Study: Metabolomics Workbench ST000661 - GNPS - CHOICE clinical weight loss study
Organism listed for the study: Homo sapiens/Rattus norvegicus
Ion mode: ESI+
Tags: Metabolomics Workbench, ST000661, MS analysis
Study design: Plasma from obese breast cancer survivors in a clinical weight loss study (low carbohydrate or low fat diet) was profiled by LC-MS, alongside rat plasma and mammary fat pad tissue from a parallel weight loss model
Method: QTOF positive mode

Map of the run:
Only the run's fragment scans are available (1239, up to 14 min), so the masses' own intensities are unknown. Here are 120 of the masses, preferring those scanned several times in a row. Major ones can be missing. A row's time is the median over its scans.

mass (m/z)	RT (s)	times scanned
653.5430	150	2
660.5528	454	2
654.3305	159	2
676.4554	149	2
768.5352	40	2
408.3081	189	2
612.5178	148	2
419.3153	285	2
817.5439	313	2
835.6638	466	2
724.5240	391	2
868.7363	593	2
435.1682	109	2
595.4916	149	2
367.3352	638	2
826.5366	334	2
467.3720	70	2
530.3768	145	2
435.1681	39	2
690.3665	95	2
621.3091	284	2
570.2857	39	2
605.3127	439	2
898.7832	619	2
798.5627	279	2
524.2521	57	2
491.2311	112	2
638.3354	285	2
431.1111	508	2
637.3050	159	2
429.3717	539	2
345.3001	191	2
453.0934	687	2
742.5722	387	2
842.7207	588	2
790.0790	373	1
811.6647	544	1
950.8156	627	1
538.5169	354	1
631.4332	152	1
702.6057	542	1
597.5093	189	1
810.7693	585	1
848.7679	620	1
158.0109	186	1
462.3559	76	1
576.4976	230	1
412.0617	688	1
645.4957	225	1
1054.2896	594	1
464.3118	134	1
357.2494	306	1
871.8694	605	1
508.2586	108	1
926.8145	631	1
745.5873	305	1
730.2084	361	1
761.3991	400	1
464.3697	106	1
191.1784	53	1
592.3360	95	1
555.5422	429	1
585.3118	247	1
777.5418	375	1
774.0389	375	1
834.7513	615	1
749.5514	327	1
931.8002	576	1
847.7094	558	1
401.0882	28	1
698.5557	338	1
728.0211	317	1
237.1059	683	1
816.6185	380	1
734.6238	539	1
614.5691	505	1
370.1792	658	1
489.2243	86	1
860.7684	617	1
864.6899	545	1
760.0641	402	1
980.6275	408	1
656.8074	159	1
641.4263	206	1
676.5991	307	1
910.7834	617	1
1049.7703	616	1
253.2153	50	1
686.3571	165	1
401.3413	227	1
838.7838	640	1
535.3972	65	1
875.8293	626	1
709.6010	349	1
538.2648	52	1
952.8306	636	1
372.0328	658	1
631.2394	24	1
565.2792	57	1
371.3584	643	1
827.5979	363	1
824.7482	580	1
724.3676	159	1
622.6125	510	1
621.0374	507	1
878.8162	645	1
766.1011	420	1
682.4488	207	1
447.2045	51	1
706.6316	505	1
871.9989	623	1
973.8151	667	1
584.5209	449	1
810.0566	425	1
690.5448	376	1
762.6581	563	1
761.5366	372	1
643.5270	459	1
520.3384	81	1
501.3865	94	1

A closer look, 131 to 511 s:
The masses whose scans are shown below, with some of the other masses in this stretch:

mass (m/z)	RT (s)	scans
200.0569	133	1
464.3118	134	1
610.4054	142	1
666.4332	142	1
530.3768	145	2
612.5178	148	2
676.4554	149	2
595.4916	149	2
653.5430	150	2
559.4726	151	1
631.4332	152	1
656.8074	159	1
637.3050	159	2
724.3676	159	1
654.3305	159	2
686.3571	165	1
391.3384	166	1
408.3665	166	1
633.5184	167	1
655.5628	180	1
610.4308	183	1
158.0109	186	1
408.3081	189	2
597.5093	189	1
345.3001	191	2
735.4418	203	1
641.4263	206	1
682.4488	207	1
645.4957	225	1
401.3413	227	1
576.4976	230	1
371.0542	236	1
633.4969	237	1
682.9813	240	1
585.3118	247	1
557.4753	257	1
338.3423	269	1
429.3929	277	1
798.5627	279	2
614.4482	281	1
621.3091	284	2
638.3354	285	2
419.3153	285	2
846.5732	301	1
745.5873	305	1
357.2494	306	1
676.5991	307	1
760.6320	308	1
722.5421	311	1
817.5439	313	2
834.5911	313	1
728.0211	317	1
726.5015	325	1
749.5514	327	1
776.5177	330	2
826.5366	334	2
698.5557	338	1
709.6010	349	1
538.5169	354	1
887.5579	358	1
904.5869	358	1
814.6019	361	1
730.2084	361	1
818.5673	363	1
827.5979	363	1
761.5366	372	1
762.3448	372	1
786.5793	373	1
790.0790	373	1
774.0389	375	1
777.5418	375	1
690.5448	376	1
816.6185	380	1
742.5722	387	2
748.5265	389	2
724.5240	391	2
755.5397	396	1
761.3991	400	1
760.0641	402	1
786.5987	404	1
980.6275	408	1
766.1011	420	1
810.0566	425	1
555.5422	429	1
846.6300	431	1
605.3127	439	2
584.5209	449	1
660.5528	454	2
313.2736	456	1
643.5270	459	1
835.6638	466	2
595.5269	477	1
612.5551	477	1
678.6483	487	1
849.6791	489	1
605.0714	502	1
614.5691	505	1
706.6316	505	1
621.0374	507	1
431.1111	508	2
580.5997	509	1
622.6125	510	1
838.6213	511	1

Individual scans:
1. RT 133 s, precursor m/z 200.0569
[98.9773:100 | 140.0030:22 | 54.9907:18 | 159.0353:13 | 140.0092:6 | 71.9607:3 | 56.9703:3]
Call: Reads as calcium adduct ion (CaC5H15NO3Na+). Estimated probability 0.61.

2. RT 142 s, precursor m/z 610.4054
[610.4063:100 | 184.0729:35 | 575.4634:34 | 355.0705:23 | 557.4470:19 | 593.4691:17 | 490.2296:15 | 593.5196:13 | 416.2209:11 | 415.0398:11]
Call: Best ion formula, uncertain: C30H61NO9P+. This scan alone may not settle the call.

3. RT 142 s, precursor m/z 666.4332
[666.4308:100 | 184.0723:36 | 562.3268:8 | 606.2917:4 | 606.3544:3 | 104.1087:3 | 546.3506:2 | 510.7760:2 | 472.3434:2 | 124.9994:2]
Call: Ranked ion formulas (unconfirmed): C33H65NO10P+, score 0.47. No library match.

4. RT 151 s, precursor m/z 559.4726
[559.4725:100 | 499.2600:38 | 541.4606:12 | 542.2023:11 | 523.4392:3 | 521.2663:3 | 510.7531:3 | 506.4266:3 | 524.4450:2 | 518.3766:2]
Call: Best ion formula, uncertain: C36H63O4+. This scan alone may not settle the call.

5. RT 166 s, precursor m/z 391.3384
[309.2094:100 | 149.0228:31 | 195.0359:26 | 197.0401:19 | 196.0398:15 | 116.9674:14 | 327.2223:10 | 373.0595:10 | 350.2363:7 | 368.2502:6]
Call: Best ion formula, uncertain: C22H47O5+. This ion alone may not settle the call. Much of the strong signal is not assigned to this ion.

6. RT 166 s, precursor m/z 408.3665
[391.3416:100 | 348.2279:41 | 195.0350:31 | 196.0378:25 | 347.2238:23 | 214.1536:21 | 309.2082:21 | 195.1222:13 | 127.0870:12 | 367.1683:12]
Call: Tentatively 2-[2-[2-(2-tetradecoxyethoxy)ethoxy]ethoxy]ethanol, CCCCCCCCCCCCCCOCCOCCOCCOCCO or a related isomer (C22H46O5, [M+NH4]+).

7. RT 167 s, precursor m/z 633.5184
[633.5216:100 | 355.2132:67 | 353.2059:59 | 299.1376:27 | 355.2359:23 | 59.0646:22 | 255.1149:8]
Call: Best ion formula, uncertain: C38H69N2O5+. This ion alone may not settle the call.

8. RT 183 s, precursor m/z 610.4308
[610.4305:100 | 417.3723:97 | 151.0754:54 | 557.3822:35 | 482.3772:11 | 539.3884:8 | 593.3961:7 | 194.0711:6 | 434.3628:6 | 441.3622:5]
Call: Likely formula C34H56O8 ([M+NH4]+, ion C34H60NO8+). Estimated probability 0.98. Class: Prenol lipids.
Annotated peaks:
610.4305 C34H60NO8+ precursor
557.3822 C34H53O6+ (loss of 2 H2O + NH3)
482.3772 C32H50O3+•
434.3628 C27H48NO3+ (loss of C7H12O5)
417.3723 C28H49O2+ (loss of C6H11NO6)
151.0754 C9H11O2+
Possible structures for C34H56O8 [M+NH4]+ (probability):
Cc1c(OC2OC(C(=O)O)C(O)C(O)C2O)cc2c(c1C)OC(C)(CCCC(C)CCCC(C)CCCC(C)C)CC2 (in silico) (0.19)
not listed (0.81)

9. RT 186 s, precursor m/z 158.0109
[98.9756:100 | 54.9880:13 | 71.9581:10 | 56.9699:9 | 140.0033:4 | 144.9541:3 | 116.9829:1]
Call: Reads as inorganic or metal-containing ion. Estimated probability 0.80.

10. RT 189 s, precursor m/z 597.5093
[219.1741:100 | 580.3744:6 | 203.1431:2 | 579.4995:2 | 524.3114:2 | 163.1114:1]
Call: Best ion formula, uncertain: C36H69O6+. This scan alone may not settle the call. Estimated probability 0.60.
Annotated peaks:
219.1741 C15H23O+

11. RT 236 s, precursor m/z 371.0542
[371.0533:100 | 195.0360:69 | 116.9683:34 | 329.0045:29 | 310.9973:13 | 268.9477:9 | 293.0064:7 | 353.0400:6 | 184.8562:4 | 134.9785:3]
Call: Reads as metal adduct ion. Estimated probability 0.78.

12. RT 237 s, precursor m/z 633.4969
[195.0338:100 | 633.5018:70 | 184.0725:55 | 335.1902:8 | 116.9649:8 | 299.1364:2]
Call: Lipid: SM 29:1;O2 (C34H69N2O6P, [M+H]+). Only the total of carbons and double bonds is known.

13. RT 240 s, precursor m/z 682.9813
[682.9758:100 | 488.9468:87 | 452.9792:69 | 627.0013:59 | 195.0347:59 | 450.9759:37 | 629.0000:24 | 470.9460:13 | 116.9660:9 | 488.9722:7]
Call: Ranked ion formulas (unconfirmed): C27H17KO17P+, score 0.08. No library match.

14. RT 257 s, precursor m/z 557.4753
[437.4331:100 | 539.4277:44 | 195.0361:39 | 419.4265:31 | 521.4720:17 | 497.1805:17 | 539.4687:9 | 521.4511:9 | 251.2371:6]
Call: Best ion formula, uncertain: C33H65O6+. This ion alone may not settle the call.

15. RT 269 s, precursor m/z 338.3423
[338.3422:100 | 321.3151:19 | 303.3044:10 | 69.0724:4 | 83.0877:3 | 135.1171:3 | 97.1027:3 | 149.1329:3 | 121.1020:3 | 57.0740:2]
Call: Composition C22H44NO+; not identified further. Estimated probability 1.00. Class: Fatty Acyls.
Annotated peaks:
338.3422 C22H44NO+ precursor
321.3151 C22H41O+ (loss of NH3)
303.3044 C22H39+ (loss of H2O + NH3)
149.1329 C11H17+
135.1171 C10H15+
121.1020 C9H13+

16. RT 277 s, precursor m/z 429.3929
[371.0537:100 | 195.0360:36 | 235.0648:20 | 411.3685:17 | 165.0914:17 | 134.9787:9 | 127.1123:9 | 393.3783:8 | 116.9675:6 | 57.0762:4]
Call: Best ion formula, uncertain: C26H53O4+. This scan alone may not settle the call.

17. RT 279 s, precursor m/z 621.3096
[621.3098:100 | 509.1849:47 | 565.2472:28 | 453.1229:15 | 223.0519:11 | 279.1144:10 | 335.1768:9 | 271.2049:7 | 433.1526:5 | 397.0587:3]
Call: Likely formula C33H50O7P2 ([M+H]+, ion C33H51O7P2+). Estimated probability 0.95. Class: Benzene and substituted derivatives.
Annotated peaks:
621.3098 C33H51O7P2+ precursor
565.2472 C29H43O7P2+ (loss of C4H8)
509.1849 C25H35O7P2+ (loss of C8H16)
453.1229 C21H27O7P2+ (loss of C12H24)
433.1526 C19H31O7P2+ (loss of C14H20)
397.0587 C17H19O7P2+
335.1768 C19H28O3P+
279.1144 C15H20O3P+
271.2049 C19H27O+
223.0519 C11H12O3P+

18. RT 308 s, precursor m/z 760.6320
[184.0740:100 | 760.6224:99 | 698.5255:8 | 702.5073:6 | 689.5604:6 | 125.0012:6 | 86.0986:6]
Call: Composition C42H87N3O6P+; not identified further. This scan alone may not settle the call. Estimated probability 0.93.
Annotated peaks:
689.5604 C38H78N2O6P+ (loss of C4H9N)
184.0740 C5H15NO4P+

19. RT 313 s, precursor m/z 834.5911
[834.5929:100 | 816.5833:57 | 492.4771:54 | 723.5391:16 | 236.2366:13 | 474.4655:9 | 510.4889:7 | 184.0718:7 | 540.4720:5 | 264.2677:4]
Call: Likely formula C44H83NO13 ([M+H]+, ion C44H84NO13+). Estimated probability 0.97. Class: Sphingolipids.
Annotated peaks:
834.5929 C44H84NO13+ precursor
816.5833 C44H82NO12+ (loss of H2O)
723.5391 C42H75O9+
510.4889 C32H64NO3+
492.4771 C32H62NO2+
474.4655 C32H60NO+
264.2677 C18H34N+
236.2366 C16H30N+

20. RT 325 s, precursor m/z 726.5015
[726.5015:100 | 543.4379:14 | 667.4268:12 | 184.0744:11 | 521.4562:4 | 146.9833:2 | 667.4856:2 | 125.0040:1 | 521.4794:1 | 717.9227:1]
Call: Lipid PC 30:1 (C38H74NO8P, [M+Na]+); chains and positions are not fixed. Estimated probability 0.96.
Annotated peaks:
726.5015 C38H74NNaO8P+ precursor
543.4379 C33H60NaO4+ (loss of C5H14NO4P)

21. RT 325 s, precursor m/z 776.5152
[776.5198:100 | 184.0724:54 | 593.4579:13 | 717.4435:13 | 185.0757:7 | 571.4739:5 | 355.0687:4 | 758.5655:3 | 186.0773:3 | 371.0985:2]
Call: Composition C42H76NNaO8P+; not identified further. Estimated probability 0.93. Class: Glycerophospholipids.
Annotated peaks:
776.5198 C42H76NNaO8P+ precursor
593.4579 C39H61O4+
571.4739 C37H63O4+

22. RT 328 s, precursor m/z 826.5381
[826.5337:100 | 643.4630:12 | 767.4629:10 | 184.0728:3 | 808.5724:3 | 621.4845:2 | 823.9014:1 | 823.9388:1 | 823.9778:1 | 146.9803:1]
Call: Likely formula C46H78NO8P ([M+Na]+, ion C46H78NNaO8P+). Estimated probability 0.95. Class: Glycerophospholipids.
Annotated peaks:
826.5337 C46H78NNaO8P+ precursor
767.4629 C43H69NaO8P+ (loss of C3H9N)

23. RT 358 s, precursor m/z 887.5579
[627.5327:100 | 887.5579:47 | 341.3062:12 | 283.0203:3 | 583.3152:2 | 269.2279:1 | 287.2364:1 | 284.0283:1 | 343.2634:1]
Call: Tentatively the lipid PI 38:4 (C47H83O13P, [M+H]+). Estimated probability 0.60.
Annotated peaks:
887.5579 C47H84O13P+ precursor
627.5327 C41H71O4+
341.3062 C21H41O3+

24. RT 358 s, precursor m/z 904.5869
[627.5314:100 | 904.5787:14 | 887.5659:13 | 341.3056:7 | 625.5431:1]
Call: Comes out with scan 23, and together they fit one molecule, C47H83O13P, as [M+H]+ there and [M+NH4]+ here. That would make the ion C47H87NO13P+.

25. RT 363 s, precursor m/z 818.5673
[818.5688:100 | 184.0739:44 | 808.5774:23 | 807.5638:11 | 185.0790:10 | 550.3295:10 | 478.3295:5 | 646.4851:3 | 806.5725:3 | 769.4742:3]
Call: Best ion formula, uncertain: C47H81NO8P+. Estimated probability 0.85.
Annotated peaks:
818.5688 C47H81NO8P+ precursor
550.3295 C30H49NO6P+
478.3295 C24H49NO6P+
184.0739 C5H15NO4P+

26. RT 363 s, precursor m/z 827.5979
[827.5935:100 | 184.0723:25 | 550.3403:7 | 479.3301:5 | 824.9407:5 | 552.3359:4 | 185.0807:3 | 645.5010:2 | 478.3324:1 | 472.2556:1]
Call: Best ion formula, uncertain: C46H85NO9P+. The selected precursor is its M+1 isotope peak. Estimated probability 0.54.

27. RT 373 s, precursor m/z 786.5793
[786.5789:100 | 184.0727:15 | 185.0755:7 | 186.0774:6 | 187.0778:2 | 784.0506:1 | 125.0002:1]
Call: Best ion formula, uncertain: C45H82NNaO6P+. This ion alone may not settle the call. Estimated probability 0.66.

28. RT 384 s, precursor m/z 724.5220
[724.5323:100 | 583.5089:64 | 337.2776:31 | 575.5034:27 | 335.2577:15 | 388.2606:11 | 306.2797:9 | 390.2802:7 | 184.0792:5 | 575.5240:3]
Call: Composition C41H75NO7P+; not identified further. Estimated probability 0.99. Class: Glycerophospholipids.
Annotated peaks:
724.5323 C41H75NO7P+ precursor
583.5089 C39H67O3+ (loss of C2H8NO4P)
575.5034 C37H67O4+ (loss of C4H8NO3P)
390.2802 C27H36NO+
388.2606 C20H39NO4P+
337.2776 C24H35N+•
335.2577 C21H35O3+
306.2797 C20H36NO+

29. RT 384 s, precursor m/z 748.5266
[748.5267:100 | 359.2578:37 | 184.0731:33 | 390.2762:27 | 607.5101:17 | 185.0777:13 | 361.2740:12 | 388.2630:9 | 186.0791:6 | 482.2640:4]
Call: Composition C43H75NO7P+; not identified further. Estimated probability 1.00.
Annotated peaks:
748.5267 C43H75NO7P+ precursor
607.5101 C41H67O3+ (loss of C2H8NO4P)
390.2762 C20H41NO4P+
361.2740 C23H37O3+
359.2578 C23H35O3+
184.0731 C5H15NO4P+

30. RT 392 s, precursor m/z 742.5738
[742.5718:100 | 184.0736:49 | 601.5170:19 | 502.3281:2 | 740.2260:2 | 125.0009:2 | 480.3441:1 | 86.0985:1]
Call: Level 3: PC O-34:3 | C42H80NO7P | [M+H]+. Only the total of carbons and double bonds is known.
Annotated peaks:
742.5718 C42H81NO7P+ precursor
601.5170 C39H69O4+
502.3281 C26H49NO6P+
184.0736 C5H15NO4P+

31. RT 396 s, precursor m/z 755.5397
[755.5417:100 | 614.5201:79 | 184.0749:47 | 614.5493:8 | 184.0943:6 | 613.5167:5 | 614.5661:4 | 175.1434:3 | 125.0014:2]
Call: Best ion formula, uncertain: C42H77NO8P+. The selected precursor is its M+1 isotope peak. Estimated probability 0.71.

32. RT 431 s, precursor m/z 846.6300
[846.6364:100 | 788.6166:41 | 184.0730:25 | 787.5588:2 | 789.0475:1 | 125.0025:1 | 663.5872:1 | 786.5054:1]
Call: Best ion formula, uncertain: C50H89NO7P+. This scan alone may not settle the call.

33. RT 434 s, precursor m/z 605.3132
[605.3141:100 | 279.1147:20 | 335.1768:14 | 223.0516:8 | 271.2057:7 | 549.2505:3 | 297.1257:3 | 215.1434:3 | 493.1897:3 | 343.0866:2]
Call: Tentative: Bis (2,4-di-tert-butylphenyl) pentaerythritol diphosphite (C33H50O6P2, [M+H]+), CC(C)(C)c1ccc(OP2OCC3(CO2)COP(Oc2ccc(C(C)(C)C)cc2C(C)(C)C)OC3)c(C(C)(C)C)c1, or a close isomer.
Annotated peaks:
605.3141 C33H51O6P2+ precursor
279.1147 C15H20O3P+
271.2057 C19H27O+
223.0516 C11H12O3P+
215.1434 C15H19O+

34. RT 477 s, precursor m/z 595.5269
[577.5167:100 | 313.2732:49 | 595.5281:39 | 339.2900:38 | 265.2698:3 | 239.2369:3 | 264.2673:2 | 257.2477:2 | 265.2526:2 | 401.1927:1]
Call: Likely formula C37H70O5 ([M+H]+, ion C37H71O5+). Estimated probability 0.86. Class: Glycerolipids. This scan alone may not settle the call.
Annotated peaks:
595.5281 C37H71O5+ precursor
577.5167 C37H69O4+ (loss of H2O)
339.2900 C21H39O3+
313.2732 C19H37O3+

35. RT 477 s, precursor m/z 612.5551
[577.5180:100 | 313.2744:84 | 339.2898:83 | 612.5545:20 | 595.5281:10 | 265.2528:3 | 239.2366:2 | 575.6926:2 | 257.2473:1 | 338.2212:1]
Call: Comes out with scan 34, and together they fit one molecule, C37H70O5, as [M+H]+ there and [M+NH4]+ here. DG 16:0_18:1, C37H70O5, [M+NH4]+; diacylglycerol by its class-specific fragments.
Annotated peaks:
612.5545 C37H74NO5+ precursor
595.5281 C37H71O5+ (loss of NH3)
577.5180 C37H69O4+ (loss of H2O + NH3)
339.2898 C21H39O3+
313.2744 C19H37O3+

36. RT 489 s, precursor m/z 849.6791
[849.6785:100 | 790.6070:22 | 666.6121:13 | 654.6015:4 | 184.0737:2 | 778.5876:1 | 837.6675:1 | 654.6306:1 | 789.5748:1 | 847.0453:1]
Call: Lipid SM 43:2;O2 (C48H95N2O6P, [M+Na]+); chains and positions are not fixed. Estimated probability 0.97.
Annotated peaks:
849.6785 C48H95N2NaO6P+ precursor
790.6070 C45H86NNaO6P+ (loss of C3H9N)

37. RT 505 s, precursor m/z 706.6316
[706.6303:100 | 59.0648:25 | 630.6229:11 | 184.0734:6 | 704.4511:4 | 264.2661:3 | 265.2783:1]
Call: Composition C42H85NNaO5+; not identified further. This ion alone may not settle the call.

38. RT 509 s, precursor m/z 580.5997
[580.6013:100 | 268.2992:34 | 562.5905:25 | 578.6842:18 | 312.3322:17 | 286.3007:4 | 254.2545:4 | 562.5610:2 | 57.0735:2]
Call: Likely formula C38H77NO2 ([M+H]+, ion C38H78NO2+). This scan alone may not settle the call. Estimated probability 0.82.
Annotated peaks:
580.6013 C38H78NO2+ precursor
562.5905 C38H76NO+ (loss of H2O)
268.2992 C18H38N+
Possible structures for C38H77NO2 [M+H]+ (probability):
N-[(2S,3R)-3-hydroxyoctadecan-2-yl]icosanamide, CCCCCCCCCCCCCCCCCCCC(=O)NC(C)C(O)CCCCCCCCCCCCCCC (0.23)
N-(1-hydroxyoctadecan-2-yl)icosanamide, CCCCCCCCCCCCCCCCCCCC(=O)NC(CO)CCCCCCCCCCCCCCCC (0.08)
not listed (0.69)

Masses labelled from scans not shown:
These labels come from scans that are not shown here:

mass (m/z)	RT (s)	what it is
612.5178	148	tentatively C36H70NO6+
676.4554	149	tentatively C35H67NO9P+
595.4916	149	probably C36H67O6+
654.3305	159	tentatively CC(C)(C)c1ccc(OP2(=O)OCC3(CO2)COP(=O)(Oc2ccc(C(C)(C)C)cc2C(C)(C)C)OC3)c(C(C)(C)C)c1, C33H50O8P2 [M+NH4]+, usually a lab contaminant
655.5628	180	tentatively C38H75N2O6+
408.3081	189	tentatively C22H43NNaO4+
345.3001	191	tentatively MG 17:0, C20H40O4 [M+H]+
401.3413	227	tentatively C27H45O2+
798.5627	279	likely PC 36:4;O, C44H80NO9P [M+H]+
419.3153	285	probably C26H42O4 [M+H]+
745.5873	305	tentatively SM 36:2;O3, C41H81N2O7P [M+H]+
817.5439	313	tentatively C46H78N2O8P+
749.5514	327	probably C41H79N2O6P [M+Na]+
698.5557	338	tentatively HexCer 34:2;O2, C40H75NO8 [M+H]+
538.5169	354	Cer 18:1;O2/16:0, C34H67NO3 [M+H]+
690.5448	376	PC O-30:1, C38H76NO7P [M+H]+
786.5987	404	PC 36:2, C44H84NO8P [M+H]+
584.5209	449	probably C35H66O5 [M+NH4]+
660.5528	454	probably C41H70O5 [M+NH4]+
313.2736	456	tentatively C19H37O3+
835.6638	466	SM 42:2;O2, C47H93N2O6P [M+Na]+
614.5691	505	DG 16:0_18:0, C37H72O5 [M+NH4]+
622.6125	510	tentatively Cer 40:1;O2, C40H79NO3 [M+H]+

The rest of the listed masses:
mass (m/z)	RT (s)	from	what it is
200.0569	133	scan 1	probably a calcium adduct ion
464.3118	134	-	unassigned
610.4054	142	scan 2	tentatively C30H61NO9P+
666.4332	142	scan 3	unassigned
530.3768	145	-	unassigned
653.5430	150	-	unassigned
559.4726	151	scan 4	tentatively C36H63O4+
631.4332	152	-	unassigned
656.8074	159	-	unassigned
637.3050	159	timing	probably [M+H]+ of the molecule that gives 654.3305 (C33H50O8P2), usually a lab contaminant
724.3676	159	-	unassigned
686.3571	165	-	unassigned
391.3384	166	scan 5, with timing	probably [M+H]+ of the molecule that gives 408.3665 (C22H46O5), usually a lab contaminant
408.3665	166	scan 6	tentatively 2-[2-[2-(2-tetradecoxyethoxy)ethoxy]ethoxy]ethanol or an isomer, C22H46O5 [M+NH4]+, usually a lab contaminant
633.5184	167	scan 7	tentatively C38H69N2O5+
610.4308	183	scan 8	probably C34H56O8 [M+NH4]+
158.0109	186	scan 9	probably an inorganic or metal-containing ion
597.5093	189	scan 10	tentatively C36H69O6+
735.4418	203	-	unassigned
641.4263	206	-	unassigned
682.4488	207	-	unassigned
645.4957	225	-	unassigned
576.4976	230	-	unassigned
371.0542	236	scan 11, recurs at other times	probably a metal adduct ion (perhaps background, or a peak's tail)
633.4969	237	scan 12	SM 29:1;O2, C34H69N2O6P [M+H]+
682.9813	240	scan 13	unassigned
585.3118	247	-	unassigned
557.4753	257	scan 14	tentatively C33H65O6+
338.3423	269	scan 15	C22H44NO+
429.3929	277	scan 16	tentatively C26H53O4+
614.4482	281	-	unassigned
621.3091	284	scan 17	probably C33H50O7P2 [M+H]+
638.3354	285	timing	probably [M+NH4]+ of the molecule that gives 621.3091 (C33H50O7P2)
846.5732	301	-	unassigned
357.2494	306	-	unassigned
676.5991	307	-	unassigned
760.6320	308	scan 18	probably C42H87N3O6P+
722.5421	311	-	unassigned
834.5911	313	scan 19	probably C44H83NO13 [M+H]+
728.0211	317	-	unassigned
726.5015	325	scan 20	PC 30:1, C38H74NO8P [M+Na]+
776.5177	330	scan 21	C42H76NNaO8P+
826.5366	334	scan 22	probably C46H78NO8P [M+Na]+
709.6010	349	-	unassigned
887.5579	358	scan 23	tentatively PI 38:4, C47H83O13P [M+H]+
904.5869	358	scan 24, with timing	probably [M+NH4]+ of the molecule that gives 887.5579 (tentatively PI 38:4)
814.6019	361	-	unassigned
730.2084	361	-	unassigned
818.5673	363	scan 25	tentatively C47H81NO8P+
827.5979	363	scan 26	perhaps an isotope peak of C46H85NO9P+
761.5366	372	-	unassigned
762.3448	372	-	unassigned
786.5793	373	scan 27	tentatively C45H82NNaO6P+
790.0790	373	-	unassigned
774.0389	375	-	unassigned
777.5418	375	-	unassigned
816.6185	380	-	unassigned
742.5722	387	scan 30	PC O-34:3, C42H80NO7P [M+H]+
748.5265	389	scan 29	C43H75NO7P+
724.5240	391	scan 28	C41H75NO7P+
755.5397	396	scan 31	perhaps an isotope peak of C42H77NO8P+
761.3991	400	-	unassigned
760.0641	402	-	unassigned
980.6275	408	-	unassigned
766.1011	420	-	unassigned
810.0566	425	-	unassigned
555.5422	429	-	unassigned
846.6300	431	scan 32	tentatively C50H89NO7P+
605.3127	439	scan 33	tentatively Bis (2,4-di-tert-butylphenyl) pentaerythritol diphosphite or an isomer, C33H50O6P2 [M+H]+, usually a lab contaminant
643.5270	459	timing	probably [M+H]+ of the molecule that gives 660.5528 (C41H70O5)
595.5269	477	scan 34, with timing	probably [M+H]+ of the molecule that gives 612.5551 (DG 16:0_18:1)
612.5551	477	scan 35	DG 16:0_18:1, C37H70O5 [M+NH4]+
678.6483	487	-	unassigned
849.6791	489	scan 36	SM 43:2;O2, C48H95N2O6P [M+Na]+
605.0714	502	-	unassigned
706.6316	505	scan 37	probably C42H85NNaO5+
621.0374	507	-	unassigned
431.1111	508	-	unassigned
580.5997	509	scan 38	probably C38H77NO2 [M+H]+
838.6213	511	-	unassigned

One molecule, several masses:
- At 159 s, 2 masses probably come from one molecule, tentatively CC(C)(C)c1ccc(OP2(=O)OCC3(CO2)COP(=O)(Oc2ccc(C(C)(C)C)cc2C(C)(C)C)OC3)c(C(C)(C)C)c1 (C33H50O8P2), usually a lab contaminant: 654.3305 [M+NH4]+ and 637.3050 [M+H]+.
- At 166 s, 2 masses probably come from one molecule, tentatively 2-[2-[2-(2-tetradecoxyethoxy)ethoxy]ethoxy]ethanol or an isomer (C22H46O5), usually a lab contaminant: 408.3665 [M+NH4]+ and 391.3384 [M+H]+.
- At 284 s, 2 masses probably come from one molecule, C33H50O7P2: 621.3091 [M+H]+ and 638.3354 [M+NH4]+.
- At 358 s, 2 masses probably come from one molecule, tentatively PI 38:4 (C47H83O13P): 887.5579 [M+H]+ and 904.5869 [M+NH4]+.
- At 454 s, 2 masses probably come from one molecule, C41H70O5: 660.5528 [M+NH4]+ and 643.5270 [M+H]+.
- At 477 s, 2 masses probably come from one molecule, DG 16:0_18:1 (C37H70O5): 612.5551 [M+NH4]+ and 595.5269 [M+H]+.